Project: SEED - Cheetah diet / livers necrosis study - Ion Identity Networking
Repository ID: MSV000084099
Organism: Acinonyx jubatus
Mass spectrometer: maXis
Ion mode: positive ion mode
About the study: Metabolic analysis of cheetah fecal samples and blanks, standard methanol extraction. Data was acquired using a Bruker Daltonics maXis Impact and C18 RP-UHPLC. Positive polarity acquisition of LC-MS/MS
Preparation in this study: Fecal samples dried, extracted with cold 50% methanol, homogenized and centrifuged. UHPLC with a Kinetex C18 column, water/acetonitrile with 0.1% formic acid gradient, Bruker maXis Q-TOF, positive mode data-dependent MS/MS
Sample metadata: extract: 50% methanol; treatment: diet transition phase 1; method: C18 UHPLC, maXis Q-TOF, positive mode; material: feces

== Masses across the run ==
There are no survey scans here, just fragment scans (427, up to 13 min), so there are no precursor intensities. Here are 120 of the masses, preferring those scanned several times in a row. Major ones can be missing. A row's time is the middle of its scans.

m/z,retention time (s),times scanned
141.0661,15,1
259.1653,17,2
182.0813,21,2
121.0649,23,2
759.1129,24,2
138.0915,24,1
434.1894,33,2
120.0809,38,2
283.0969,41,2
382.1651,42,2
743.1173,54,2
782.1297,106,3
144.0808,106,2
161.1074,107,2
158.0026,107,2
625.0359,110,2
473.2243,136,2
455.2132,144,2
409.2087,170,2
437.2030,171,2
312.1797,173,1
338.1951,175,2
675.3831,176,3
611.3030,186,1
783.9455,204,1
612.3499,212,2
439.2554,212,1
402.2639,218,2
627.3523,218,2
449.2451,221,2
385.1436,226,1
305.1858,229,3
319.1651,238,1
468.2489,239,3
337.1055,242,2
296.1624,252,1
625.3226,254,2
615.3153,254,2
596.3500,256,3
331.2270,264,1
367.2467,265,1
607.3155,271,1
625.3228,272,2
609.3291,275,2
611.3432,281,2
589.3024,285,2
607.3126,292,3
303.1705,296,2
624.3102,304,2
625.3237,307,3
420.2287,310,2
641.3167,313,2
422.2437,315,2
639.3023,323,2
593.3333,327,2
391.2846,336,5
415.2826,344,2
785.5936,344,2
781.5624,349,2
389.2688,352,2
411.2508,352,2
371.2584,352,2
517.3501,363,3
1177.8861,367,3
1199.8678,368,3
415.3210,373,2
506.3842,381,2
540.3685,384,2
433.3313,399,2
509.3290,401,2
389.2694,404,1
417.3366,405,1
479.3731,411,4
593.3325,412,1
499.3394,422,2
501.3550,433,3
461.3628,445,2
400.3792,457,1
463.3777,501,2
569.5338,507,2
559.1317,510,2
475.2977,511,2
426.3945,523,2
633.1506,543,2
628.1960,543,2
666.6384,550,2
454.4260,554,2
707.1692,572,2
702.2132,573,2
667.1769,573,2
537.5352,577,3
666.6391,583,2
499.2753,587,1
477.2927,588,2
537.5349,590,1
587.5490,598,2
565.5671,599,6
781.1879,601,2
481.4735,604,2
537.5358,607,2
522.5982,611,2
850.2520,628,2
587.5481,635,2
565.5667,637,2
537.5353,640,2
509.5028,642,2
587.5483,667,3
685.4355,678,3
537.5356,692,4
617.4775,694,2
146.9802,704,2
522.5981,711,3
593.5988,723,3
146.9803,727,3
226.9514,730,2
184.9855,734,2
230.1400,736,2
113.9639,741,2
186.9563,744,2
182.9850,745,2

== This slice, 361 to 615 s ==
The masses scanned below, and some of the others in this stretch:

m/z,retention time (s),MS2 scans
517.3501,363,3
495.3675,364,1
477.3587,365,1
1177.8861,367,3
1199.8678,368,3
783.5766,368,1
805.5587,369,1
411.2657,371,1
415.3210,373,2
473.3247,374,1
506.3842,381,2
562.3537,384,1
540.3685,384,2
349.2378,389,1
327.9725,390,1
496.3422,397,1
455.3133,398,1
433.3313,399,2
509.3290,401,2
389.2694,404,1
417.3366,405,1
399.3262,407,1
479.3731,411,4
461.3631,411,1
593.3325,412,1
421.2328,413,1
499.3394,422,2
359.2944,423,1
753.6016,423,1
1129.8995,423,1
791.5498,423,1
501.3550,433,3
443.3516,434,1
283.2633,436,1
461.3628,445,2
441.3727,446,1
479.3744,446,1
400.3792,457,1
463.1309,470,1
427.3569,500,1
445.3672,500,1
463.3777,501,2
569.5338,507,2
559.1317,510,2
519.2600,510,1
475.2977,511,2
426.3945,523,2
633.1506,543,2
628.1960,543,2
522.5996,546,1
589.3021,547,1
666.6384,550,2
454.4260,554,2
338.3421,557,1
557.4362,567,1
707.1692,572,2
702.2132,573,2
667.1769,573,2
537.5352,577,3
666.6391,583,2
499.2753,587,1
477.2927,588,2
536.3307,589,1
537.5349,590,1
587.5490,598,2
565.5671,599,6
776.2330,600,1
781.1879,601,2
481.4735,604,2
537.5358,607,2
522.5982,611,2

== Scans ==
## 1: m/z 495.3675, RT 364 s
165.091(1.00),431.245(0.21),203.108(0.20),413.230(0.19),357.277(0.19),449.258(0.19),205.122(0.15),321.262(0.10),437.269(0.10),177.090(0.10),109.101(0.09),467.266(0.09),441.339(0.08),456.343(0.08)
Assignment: Ion formula probably C29H51O6+.

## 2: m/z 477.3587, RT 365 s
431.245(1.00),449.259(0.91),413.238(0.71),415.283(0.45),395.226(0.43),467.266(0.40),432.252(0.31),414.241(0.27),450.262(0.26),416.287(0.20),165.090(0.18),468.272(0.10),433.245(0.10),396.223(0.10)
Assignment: Ion formula probably C29H49O5+. This ion alone may not settle the call. Much of the strong signal is not assigned to this ion.

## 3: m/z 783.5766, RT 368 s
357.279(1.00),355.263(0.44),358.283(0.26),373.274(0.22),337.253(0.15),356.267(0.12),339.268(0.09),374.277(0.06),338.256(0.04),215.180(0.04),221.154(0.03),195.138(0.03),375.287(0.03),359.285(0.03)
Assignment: [M+H]+ of C48H78O8; a weak lead is CC(CCC(=O)O)C1CCC2C3C(O)CC4CC(OC(=O)CCC(C)C5CCC6C7C(O)CC8CC(O)CCC8(C)C7CC(O)C56C)CCC4(C)C3CCC12C or something close to it. Confidence 0.52.
Fragment ions: 337.253 C24H33O+; 339.268 C24H35O+; 355.263 C24H35O2+; 357.279 C24H37O2+; 373.274 C24H37O3+
Ranked candidates for C48H78O8 [M+H]+: CC(CCC(=O)O)C1CCC2C3C(O)CC4CC(OC(=O)CCC(C)C5CCC6C7C(O)CC8CC(O)CCC8(C)C7CC(O)C56C)CCC4(C)C3CCC12C 0.38; CC(CCC(=O)OC1CCC2(C)C(C1)CC(O)C1C2CC(O)C2(C)C(C(C)CCC(=O)O)CCC12)C1CCC2C3CCC4CC(O)CCC4(C)C3CC(O)C12C 0.10; CC(CCC(=O)OC1CCC2(C)C(C1)CC(O)C1C2CC(O)C2(C)C(C(C)CCC(=O)O)CCC12)C1CCC2C3C(O)CC4CC(O)CCC4(C)C3CCC12C 0.07; something else 0.45

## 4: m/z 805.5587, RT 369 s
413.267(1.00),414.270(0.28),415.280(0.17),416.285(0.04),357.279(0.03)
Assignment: Comes out with scan 3, and together they fit one molecule, C48H78O8, as [M+H]+ there and [M+Na]+ here. [M+Na]+ of C48H78O8; a weak lead is CC(CCC(=O)O)C1CCC2C3C(O)CC4CC(OC(=O)CCC(C)C5CCC6C7C(O)CC8CC(O)CCC8(C)C7CC(O)C56C)CCC4(C)C3CCC12C or something close to it. This ion alone may not settle the call. Confidence 0.51.
Fragment ions: 413.267 C24H38NaO4+

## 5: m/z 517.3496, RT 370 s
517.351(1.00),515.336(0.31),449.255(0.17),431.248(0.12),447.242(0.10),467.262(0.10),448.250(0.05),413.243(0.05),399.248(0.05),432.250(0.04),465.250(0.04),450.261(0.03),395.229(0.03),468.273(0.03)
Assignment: Ion formula probably C29H50NaO6+. This scan alone may not settle the call.

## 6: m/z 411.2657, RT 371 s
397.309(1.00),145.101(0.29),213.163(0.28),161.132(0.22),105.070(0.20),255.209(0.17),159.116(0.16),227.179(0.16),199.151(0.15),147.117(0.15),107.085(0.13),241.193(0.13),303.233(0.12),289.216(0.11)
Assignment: Fragments with one fitting formula: 147.117 C11H15+, 145.101 C11H13+, 107.085 C8H11+, 105.070 C8H9+.

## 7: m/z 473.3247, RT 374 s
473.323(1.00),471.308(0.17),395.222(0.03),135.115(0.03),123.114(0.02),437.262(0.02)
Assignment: Ion formula C27H46NaO5+; adduct and structure open. This scan alone may not settle the call.

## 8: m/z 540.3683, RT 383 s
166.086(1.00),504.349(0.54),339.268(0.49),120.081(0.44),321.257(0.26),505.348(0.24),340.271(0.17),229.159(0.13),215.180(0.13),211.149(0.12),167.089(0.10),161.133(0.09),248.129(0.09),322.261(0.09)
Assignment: Likely Phe-DCA, CC(CCC(=O)NC(Cc1ccccc1)C(=O)O)C1CCC2C3CCC4CC(O)CCC4(C)C3CC(O)C12C (C33H49NO5, [M+H]+). Confidence 0.72. Likely class: Steroids and steroid derivatives.
Fragment ions: 120.081 C8H10N+ phenylalanine immonium; 161.133 C12H17+; 166.086 C9H12NO2+ (*NC(Cc1ccccc1)C(=O)O); 211.149 C16H19+; 215.180 C16H23+; 229.159 C16H21O+; 248.129 C14H18NO3+ (*C(C)CCC(=O)NC(Cc1ccccc1)C(=O)O); 321.257 C24H33+; 339.268 C24H35O+; 504.349 C33H46NO3+ (2 H2O lost)
Ranked candidates for C33H49NO5 [M+H]+: Phe-DCA, CC(CCC(=O)NC(Cc1ccccc1)C(=O)O)C1CCC2C3CCC4CC(O)CCC4(C)C3CC(O)C12C 0.72; Phenylalanine conjugated chenodeoxycholic acid, CC(CCC(=O)NC(Cc1ccccc1)C(=O)O)C1CCC2C3C(O)CC4CC(O)CCC4(C)C3CCC12C 0.04; something else 0.24

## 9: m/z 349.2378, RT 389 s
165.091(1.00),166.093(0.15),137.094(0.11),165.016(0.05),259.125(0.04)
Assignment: Ranked ion formulas (unconfirmed): C21H33O4+, score 0.18.

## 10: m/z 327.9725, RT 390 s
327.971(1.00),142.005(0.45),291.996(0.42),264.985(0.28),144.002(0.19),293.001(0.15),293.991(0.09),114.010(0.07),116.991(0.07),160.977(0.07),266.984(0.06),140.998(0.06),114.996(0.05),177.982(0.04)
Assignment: Likely formula C9H5Cl2F6NO ([M+H]+, ion C9H6Cl2F6NO+). Confidence 0.88.
Fragment ions: 114.010 C5H5ClN+; 142.005 C6H5ClNO+; 144.002 C3H5ClF2NO+; 177.982 C6H6Cl2NO+; 264.985 C8H4ClF6O+ (CH2ClN lost); 291.996 C9H5ClF6NO+ (HCl lost); 327.971 C9H6Cl2F6NO+ precursor
Ranked candidates for C9H5Cl2F6NO [M+H]+: 2,5-dichloro-4-(1,1,2,3,3,3-hexafluoropropoxy)aniline, Nc1cc(Cl)c(OC(F)(F)C(F)C(F)(F)F)cc1Cl 0.48; Nc1c(Cl)cc(OC(F)(F)C(F)C(F)(F)F)cc1Cl (in silico) 0.03; something else 0.49

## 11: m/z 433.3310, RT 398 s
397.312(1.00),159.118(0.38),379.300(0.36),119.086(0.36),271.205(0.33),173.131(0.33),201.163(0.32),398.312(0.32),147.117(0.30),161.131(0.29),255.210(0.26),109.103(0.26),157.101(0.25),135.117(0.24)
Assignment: Likely trihydroxycholestanoic acid, CC(CCCC(C)C1CCC2C3C(O)CC4CC(O)CCC4(C)C3CC(O)C12C)C(=O)O or a close isomer (C27H46O5, [M+H-H2O]+). Confidence 0.80.
Fragment ions: 119.086 C9H11+; 135.117 C10H15+; 147.117 C11H15+; 157.101 C12H13+; 159.118 C12H15+; 201.163 C15H21+; 255.210 C19H27+; 271.205 C19H27O+; 379.300 C27H39O+ (3 H2O lost); 397.312 C27H41O2+ (2 H2O lost)
Ranked candidates: trihydroxycholestanoic acid, CC(CCCC(C)C1CCC2C3C(O)CC4CC(O)CCC4(C)C3CC(O)C12C)C(=O)O as [M+H-H2O]+ 0.13; 3beta,7alpha-Dihydroxy-5-cholestenoate, CC(CCCC(C)C1CCC2C3C(O)C=C4CC(O)CCC4(C)C3CCC12C)C(=O)O as [M+H]+ 0.04; 3beta,4beta-dihydroxycholest-5-en-26-oate, CC(CCCC(C)C1CCC2C3CC=C4C(O)C(O)CCC4(C)C3CCC12C)C(=O)O as [M+H]+ 0.04; something else 0.79

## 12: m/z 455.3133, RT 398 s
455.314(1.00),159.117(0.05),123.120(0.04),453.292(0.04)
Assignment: Ion formula probably C27H44NaO4+.

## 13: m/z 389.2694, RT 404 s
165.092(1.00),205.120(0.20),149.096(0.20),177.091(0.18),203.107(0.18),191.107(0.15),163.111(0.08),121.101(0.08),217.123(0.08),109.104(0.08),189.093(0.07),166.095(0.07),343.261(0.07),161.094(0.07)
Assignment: Likely formula C24H36O4 ([M+H]+, ion C24H37O4+). Confidence 0.87.
Fragment ions: 121.101 C9H13+; 149.096 C10H13O+; 163.111 C11H15O+; 165.092 C10H13O2+; 177.091 C11H13O2+; 191.107 C12H15O2+; 203.107 C13H15O2+; 217.123 C14H17O2+
Ranked candidates for C24H36O4 [M+H]+: CC(=CCCC(C)CCCC1(C)CCc2c(C)c(O)c(C)c(C)c2O1)C(=O)O (in silico) 0.15; CCCCCCCC=CC1(C)CCc2c(C)c(OCC(=O)O)c(C)c(C)c2O1 0.09; something else 0.76

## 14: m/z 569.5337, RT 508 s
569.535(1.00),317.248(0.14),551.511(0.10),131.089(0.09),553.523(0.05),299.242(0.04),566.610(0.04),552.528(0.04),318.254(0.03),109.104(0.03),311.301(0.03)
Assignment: Reads as inorganic or metal-containing ion. This scan alone may not settle the call. Confidence 0.78.

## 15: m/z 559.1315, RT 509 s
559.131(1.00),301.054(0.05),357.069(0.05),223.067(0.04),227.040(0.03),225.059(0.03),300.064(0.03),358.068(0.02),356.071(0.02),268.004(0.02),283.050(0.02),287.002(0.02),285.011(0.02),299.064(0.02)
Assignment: Reads as siloxane background ion. This scan alone may not settle the call. Confidence 0.93.

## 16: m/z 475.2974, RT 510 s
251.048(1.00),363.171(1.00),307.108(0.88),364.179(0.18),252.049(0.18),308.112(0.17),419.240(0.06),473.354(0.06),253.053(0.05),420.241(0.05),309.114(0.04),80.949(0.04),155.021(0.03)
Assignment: Likely formula C28H43O4P ([M+H]+, ion C28H44O4P+). Confidence 0.90. Likely class: Organic phosphoric acids and derivatives.
Fragment ions: 307.108 C16H20O4P+; 363.171 C20H28O4P+; 364.179 C20H29O4P+•

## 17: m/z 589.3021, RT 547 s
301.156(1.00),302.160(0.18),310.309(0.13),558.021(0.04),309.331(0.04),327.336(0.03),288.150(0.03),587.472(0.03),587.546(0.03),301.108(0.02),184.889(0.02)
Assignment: Likely formula C33H40N4O6 ([M+H]+, ion C33H41N4O6+). Confidence 0.75.
Fragment ions: 301.156 C17H21N2O3+
Ranked candidates for C33H40N4O6 [M+H]+: CCC1=C(C)C(=Cc2[nH]c(Cc3[nH]c(C=C4NC(=O)C(CC)=C4C)c(C)c3CCC(=O)O)c(CCC(=O)O)c2C)NC1=O 0.25; CCC1=C(C)C(=Cc2[nH]c(Cc3[nH]c(C=C4NC(=O)C(C)=C4CC)c(C)c3CCC(=O)O)c(CCC(=O)O)c2C)NC1=O 0.20; CCC1=C(C)C(=O)N=C1Cc1[nH]c(Cc2[nH]c(CC3=NC(=O)C(C)=C3CC)c(C)c2CCC(=O)O)c(CCC(=O)O)c1C 0.06; CCC1=C(C)C(=O)NC1=Cc1[nH]c(Cc2[nH]c(CC3=NC(=O)C(C)=C3CC)c(CCC(=O)O)c2C)c(C)c1CCC(=O)O 0.04; something else 0.45

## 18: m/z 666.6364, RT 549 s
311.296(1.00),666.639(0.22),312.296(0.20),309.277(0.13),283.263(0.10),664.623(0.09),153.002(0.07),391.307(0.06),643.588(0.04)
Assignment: Ion formula probably C42H84NO4+. Confidence 0.64.
Fragment ions: 283.263 C18H35O2+; 311.296 C20H39O2+; 666.639 C42H84NO4+ precursor

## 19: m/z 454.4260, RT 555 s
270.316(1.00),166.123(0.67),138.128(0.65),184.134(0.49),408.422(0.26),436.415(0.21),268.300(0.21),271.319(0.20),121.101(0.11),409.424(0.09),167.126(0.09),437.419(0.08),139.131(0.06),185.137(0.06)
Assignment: [M+H]+ of C28H55NO3; a weak lead is 10-(octadecylamino)-10-oxodecanoic acid, CCCCCCCCCCCCCCCCCCNC(=O)CCCCCCCCC(=O)O or something close to it. Confidence 0.69. Likely class: Fatty Acyls.
Fragment ions: 121.101 C9H13+; 138.128 C9H16N+; 166.123 C10H16NO+; 184.134 C10H18NO2+; 268.300 C18H38N+; 270.316 C18H40N+; 408.422 C27H54NO+ (CH2O2 lost); 436.415 C28H54NO2+ (H2O lost)

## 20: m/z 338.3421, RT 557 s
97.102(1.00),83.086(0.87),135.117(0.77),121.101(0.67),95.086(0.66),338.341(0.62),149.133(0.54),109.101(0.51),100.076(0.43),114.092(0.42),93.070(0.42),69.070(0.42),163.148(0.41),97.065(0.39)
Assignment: Likely formula C22H43NO ([M+H]+, ion C22H44NO+). Confidence 0.96. Likely class: Fatty Acyls.
Fragment ions: 69.070 C5H9+; 83.086 C6H11+; 93.070 C7H9+; 95.086 C7H11+; 97.065 C6H9O+; 97.102 C7H13+; 100.076 C5H10NO+; 109.101 C8H13+; 114.092 C6H12NO+; 121.101 C9H13+; 135.117 C10H15+; 149.133 C11H17+; 163.148 C12H19+; 338.341 C22H44NO+ precursor

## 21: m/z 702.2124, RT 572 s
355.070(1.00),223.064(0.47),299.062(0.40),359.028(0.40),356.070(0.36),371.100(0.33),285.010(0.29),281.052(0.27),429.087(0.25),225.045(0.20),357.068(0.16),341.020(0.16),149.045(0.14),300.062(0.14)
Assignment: Fragments with one fitting formula: 149.045 C5H9O5+.

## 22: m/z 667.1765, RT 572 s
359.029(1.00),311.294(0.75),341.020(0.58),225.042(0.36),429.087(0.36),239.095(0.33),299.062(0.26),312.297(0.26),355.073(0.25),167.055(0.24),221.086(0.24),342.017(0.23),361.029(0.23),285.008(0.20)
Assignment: Reads as siloxane background ion. Confidence 0.95.

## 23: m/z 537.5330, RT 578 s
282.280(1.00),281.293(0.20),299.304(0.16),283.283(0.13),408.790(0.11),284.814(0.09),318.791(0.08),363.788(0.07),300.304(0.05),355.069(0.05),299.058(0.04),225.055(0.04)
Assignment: [M+H]+ of C34H68N2O2; a weak lead is N-[2-(hexadecanoylamino)ethyl]hexadecanamide, CCCCCCCCCCCCCCCC(=O)NCCNC(=O)CCCCCCCCCCCCCCC or something close to it. Confidence 0.63.
Fragment ions: 282.280 C18H36NO+

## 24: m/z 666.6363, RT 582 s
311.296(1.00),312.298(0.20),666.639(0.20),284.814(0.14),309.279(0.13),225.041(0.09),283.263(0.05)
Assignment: Ion formula probably C42H84NO4+.

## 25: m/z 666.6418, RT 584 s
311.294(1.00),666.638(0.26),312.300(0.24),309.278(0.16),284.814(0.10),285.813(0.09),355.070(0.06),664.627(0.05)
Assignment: Ion formula probably C42H84NO4+. Confidence 0.64.
Fragment ions: 311.294 C20H39O2+; 666.638 C42H84NO4+ precursor

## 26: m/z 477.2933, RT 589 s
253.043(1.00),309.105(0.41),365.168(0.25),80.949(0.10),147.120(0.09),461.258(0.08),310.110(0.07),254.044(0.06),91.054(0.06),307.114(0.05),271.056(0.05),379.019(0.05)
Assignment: Fragments with one fitting formula: 91.054 C7H7+. Ranked ion formulas (unconfirmed): C30H41N2OS+, score 0.20.

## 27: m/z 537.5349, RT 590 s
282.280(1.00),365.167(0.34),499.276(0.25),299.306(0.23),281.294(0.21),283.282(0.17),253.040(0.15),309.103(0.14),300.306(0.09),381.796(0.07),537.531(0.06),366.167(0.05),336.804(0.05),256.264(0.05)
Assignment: Likely N-[2-(hexadecanoylamino)ethyl]hexadecanamide, CCCCCCCCCCCCCCCC(=O)NCCNC(=O)CCCCCCCCCCCCCCC or a close isomer (C34H68N2O2, [M+H]+).

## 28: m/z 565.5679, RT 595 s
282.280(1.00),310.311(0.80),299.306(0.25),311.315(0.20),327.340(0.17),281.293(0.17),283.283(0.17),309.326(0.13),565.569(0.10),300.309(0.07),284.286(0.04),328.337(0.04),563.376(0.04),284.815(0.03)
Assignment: Likely N-[2-(hexadecanoylamino)ethyl]octadecanamide, CCCCCCCCCCCCCCCCCC(=O)NCCNC(=O)CCCCCCCCCCCCCCC or a close isomer (C36H72N2O2, [M+H]+). Confidence 0.73. Likely class: Fatty Acyls.
Fragment ions: 282.280 C18H36NO+; 299.306 C18H39N2O+; 309.326 C20H41N2+; 310.311 C20H40NO+; 565.569 C36H73N2O2+ precursor

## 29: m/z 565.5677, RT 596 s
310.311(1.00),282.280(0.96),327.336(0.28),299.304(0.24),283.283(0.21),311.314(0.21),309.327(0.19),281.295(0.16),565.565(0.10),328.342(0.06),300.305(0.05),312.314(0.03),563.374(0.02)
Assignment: Likely N-[2-(hexadecanoylamino)ethyl]octadecanamide, CCCCCCCCCCCCCCCCCC(=O)NCCNC(=O)CCCCCCCCCCCCCCC or a close isomer (C36H72N2O2, [M+H]+). Confidence 0.73. Likely class: Fatty Acyls.
Fragment ions: 281.295 C18H37N2+; 282.280 C18H36NO+; 309.327 C20H41N2+; 310.311 C20H40NO+; 327.336 C20H43N2O+; 565.565 C36H73N2O2+ precursor

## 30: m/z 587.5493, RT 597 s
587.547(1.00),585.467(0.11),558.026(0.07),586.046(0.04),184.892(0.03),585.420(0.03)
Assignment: Elutes with scan 28, and together they fit one molecule, C36H72N2O2, as [M+H]+ there and [M+Na]+ here. That would make the ion C36H72N2NaO2+.

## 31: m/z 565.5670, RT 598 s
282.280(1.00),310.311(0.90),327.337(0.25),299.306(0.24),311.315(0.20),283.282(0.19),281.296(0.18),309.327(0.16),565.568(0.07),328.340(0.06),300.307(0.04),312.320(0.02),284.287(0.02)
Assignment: Likely N-[2-(hexadecanoylamino)ethyl]octadecanamide, CCCCCCCCCCCCCCCCCC(=O)NCCNC(=O)CCCCCCCCCCCCCCC or a close isomer (C36H72N2O2, [M+H]+). Confidence 0.73. Likely class: Fatty Acyls.
Fragment ions: 281.296 C18H37N2+; 282.280 C18H36NO+; 299.306 C18H39N2O+; 309.327 C20H41N2+; 310.311 C20H40NO+; 327.337 C20H43N2O+; 565.568 C36H73N2O2+ precursor

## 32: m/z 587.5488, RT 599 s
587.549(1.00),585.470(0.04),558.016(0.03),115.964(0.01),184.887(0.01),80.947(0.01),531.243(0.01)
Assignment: Comes out with scan 28, and together they fit one molecule, C36H72N2O2, as [M+H]+ there and [M+Na]+ here. The ion is then C36H72N2NaO2+.

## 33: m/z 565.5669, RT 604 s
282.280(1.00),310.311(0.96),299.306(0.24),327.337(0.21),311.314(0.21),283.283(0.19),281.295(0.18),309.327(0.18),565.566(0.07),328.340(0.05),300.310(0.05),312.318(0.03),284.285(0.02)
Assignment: Likely N-[2-(hexadecanoylamino)ethyl]octadecanamide, CCCCCCCCCCCCCCCCCC(=O)NCCNC(=O)CCCCCCCCCCCCCCC or a close isomer (C36H72N2O2, [M+H]+). Confidence 0.73. Likely class: Fatty Acyls.
Fragment ions: 281.295 C18H37N2+; 282.280 C18H36NO+; 299.306 C18H39N2O+; 309.327 C20H41N2+; 310.311 C20H40NO+; 327.337 C20H43N2O+; 565.566 C36H73N2O2+ precursor

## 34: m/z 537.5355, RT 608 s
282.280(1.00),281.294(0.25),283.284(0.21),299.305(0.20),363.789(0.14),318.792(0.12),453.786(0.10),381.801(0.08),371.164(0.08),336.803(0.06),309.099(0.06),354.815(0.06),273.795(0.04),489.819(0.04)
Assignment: [M+H]+ of C34H68N2O2; a weak lead is N-[2-(hexadecanoylamino)ethyl]hexadecanamide, CCCCCCCCCCCCCCCC(=O)NCCNC(=O)CCCCCCCCCCCCCCC or something close to it. Confidence 0.63. Likely class: Fatty Acyls.
Fragment ions: 282.280 C18H36NO+; 299.305 C18H39N2O+

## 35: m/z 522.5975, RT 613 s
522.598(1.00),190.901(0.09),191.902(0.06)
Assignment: Ion formula probably C36H76N+. This scan alone may not settle the call.

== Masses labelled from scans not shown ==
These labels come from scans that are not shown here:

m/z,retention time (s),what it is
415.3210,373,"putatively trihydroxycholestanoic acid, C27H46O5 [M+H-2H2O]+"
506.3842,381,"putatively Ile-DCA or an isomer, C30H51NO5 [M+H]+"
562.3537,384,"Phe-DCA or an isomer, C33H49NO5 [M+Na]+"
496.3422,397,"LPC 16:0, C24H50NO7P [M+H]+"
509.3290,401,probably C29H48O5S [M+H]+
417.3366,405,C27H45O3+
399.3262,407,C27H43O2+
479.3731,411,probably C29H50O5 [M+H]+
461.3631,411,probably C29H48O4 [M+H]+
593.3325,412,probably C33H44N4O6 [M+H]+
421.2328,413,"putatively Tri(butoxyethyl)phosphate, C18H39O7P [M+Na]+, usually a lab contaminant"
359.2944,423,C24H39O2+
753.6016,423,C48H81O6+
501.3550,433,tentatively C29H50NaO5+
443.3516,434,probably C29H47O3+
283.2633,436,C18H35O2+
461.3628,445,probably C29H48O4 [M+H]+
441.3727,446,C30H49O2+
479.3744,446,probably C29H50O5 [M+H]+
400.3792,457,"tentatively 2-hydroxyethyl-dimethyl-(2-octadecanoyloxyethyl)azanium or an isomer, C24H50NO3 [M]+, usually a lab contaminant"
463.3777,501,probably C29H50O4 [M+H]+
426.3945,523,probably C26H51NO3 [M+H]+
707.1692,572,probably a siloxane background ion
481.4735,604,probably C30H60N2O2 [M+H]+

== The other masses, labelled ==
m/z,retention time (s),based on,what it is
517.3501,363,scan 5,tentatively C29H50NaO6+
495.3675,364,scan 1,tentatively C29H51O6+
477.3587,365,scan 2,tentatively C29H49O5+ (the spectrum may be mixed)
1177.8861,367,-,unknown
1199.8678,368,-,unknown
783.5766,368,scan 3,"tentatively CC(CCC(=O)O)C1CCC2C3C(O)CC4CC(OC(=O)CCC(C)C5CCC6C7C(O)CC8CC(O)CCC8(C)C7CC(O)C56C)CCC4(C)C3CCC12C or an isomer, C48H78O8 [M+H]+"
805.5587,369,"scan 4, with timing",probably [M+Na]+ of the molecule that gives 783.5766 (C48H78O8)
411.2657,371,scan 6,unknown
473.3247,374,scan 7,probably C27H46NaO5+
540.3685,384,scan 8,"likely Phe-DCA, C33H49NO5 [M+H]+"
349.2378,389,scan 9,unknown
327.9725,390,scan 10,probably C9H5Cl2F6NO [M+H]+
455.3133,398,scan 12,tentatively C27H44NaO4+
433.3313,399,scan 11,"likely trihydroxycholestanoic acid or an isomer, C27H46O5 [M+H-H2O]+"
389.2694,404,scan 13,probably C24H36O4 [M+H]+
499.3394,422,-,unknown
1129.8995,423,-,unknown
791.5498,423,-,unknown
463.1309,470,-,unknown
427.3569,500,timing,probably [M+H-2H2O]+ of the molecule that gives 463.3777 (C29H50O4)
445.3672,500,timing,probably [M+H-H2O]+ of the molecule that gives 463.3777 (C29H50O4)
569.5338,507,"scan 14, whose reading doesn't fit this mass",unknown
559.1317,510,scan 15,probably a siloxane background ion
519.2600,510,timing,probably [M+2Na-H]+ of the molecule that gives 475.2977 (C28H43O4P)
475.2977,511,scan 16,probably C28H43O4P [M+H]+
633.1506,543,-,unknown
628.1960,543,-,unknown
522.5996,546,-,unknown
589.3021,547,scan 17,probably C33H40N4O6 [M+H]+
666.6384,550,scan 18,tentatively C42H84NO4+
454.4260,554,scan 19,"tentatively 10-(octadecylamino)-10-oxodecanoic acid or an isomer, C28H55NO3 [M+H]+, usually a lab contaminant"
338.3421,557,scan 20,probably C22H43NO [M+H]+
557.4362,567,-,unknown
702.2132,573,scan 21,unknown
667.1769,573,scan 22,probably a siloxane background ion
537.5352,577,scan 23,"tentatively N-[2-(hexadecanoylamino)ethyl]hexadecanamide or an isomer, C34H68N2O2 [M+H]+, usually a lab contaminant"
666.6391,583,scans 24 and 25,tentatively C42H84NO4+
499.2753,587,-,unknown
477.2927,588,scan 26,unknown
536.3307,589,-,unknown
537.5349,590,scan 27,"likely N-[2-(hexadecanoylamino)ethyl]hexadecanamide or an isomer, C34H68N2O2 [M+H]+, usually a lab contaminant"
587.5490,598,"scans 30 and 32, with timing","probably [M+Na]+ of the molecule that gives 565.5671 (likely N-[2-(hexadecanoylamino)ethyl]octadecanamide or an isomer), usually a lab contaminant"
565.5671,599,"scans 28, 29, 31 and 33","likely N-[2-(hexadecanoylamino)ethyl]octadecanamide or an isomer, C36H72N2O2 [M+H]+, usually a lab contaminant"
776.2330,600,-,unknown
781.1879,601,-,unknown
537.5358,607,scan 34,"tentatively N-[2-(hexadecanoylamino)ethyl]hexadecanamide or an isomer, C34H68N2O2 [M+H]+, usually a lab contaminant"
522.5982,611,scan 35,tentatively C36H76N+

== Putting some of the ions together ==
- At 368 s, 2 masses probably come from one molecule, tentatively CC(CCC(=O)O)C1CCC2C3C(O)CC4CC(OC(=O)CCC(C)C5CCC6C7C(O)CC8CC(O)CCC8(C)C7CC(O)C56C)CCC4(C)C3CCC12C or an isomer (C48H78O8): 783.5766 [M+H]+ and 805.5587 [M+Na]+.
- At 501 s, 3 masses probably come from one molecule, C29H50O4: 463.3777 [M+H]+, 445.3672 [M+H-H2O]+ and 427.3569 [M+H-2H2O]+.
- At 511 s, 2 masses probably come from one molecule, C28H43O4P: 475.2977 [M+H]+ and 519.2600 [M+2Na-H]+.
- At 599 s, 2 masses probably come from one molecule, likely N-[2-(hexadecanoylamino)ethyl]octadecanamide or an isomer (C36H72N2O2), usually a lab contaminant: 565.5671 [M+H]+ and 587.5490 [M+Na]+.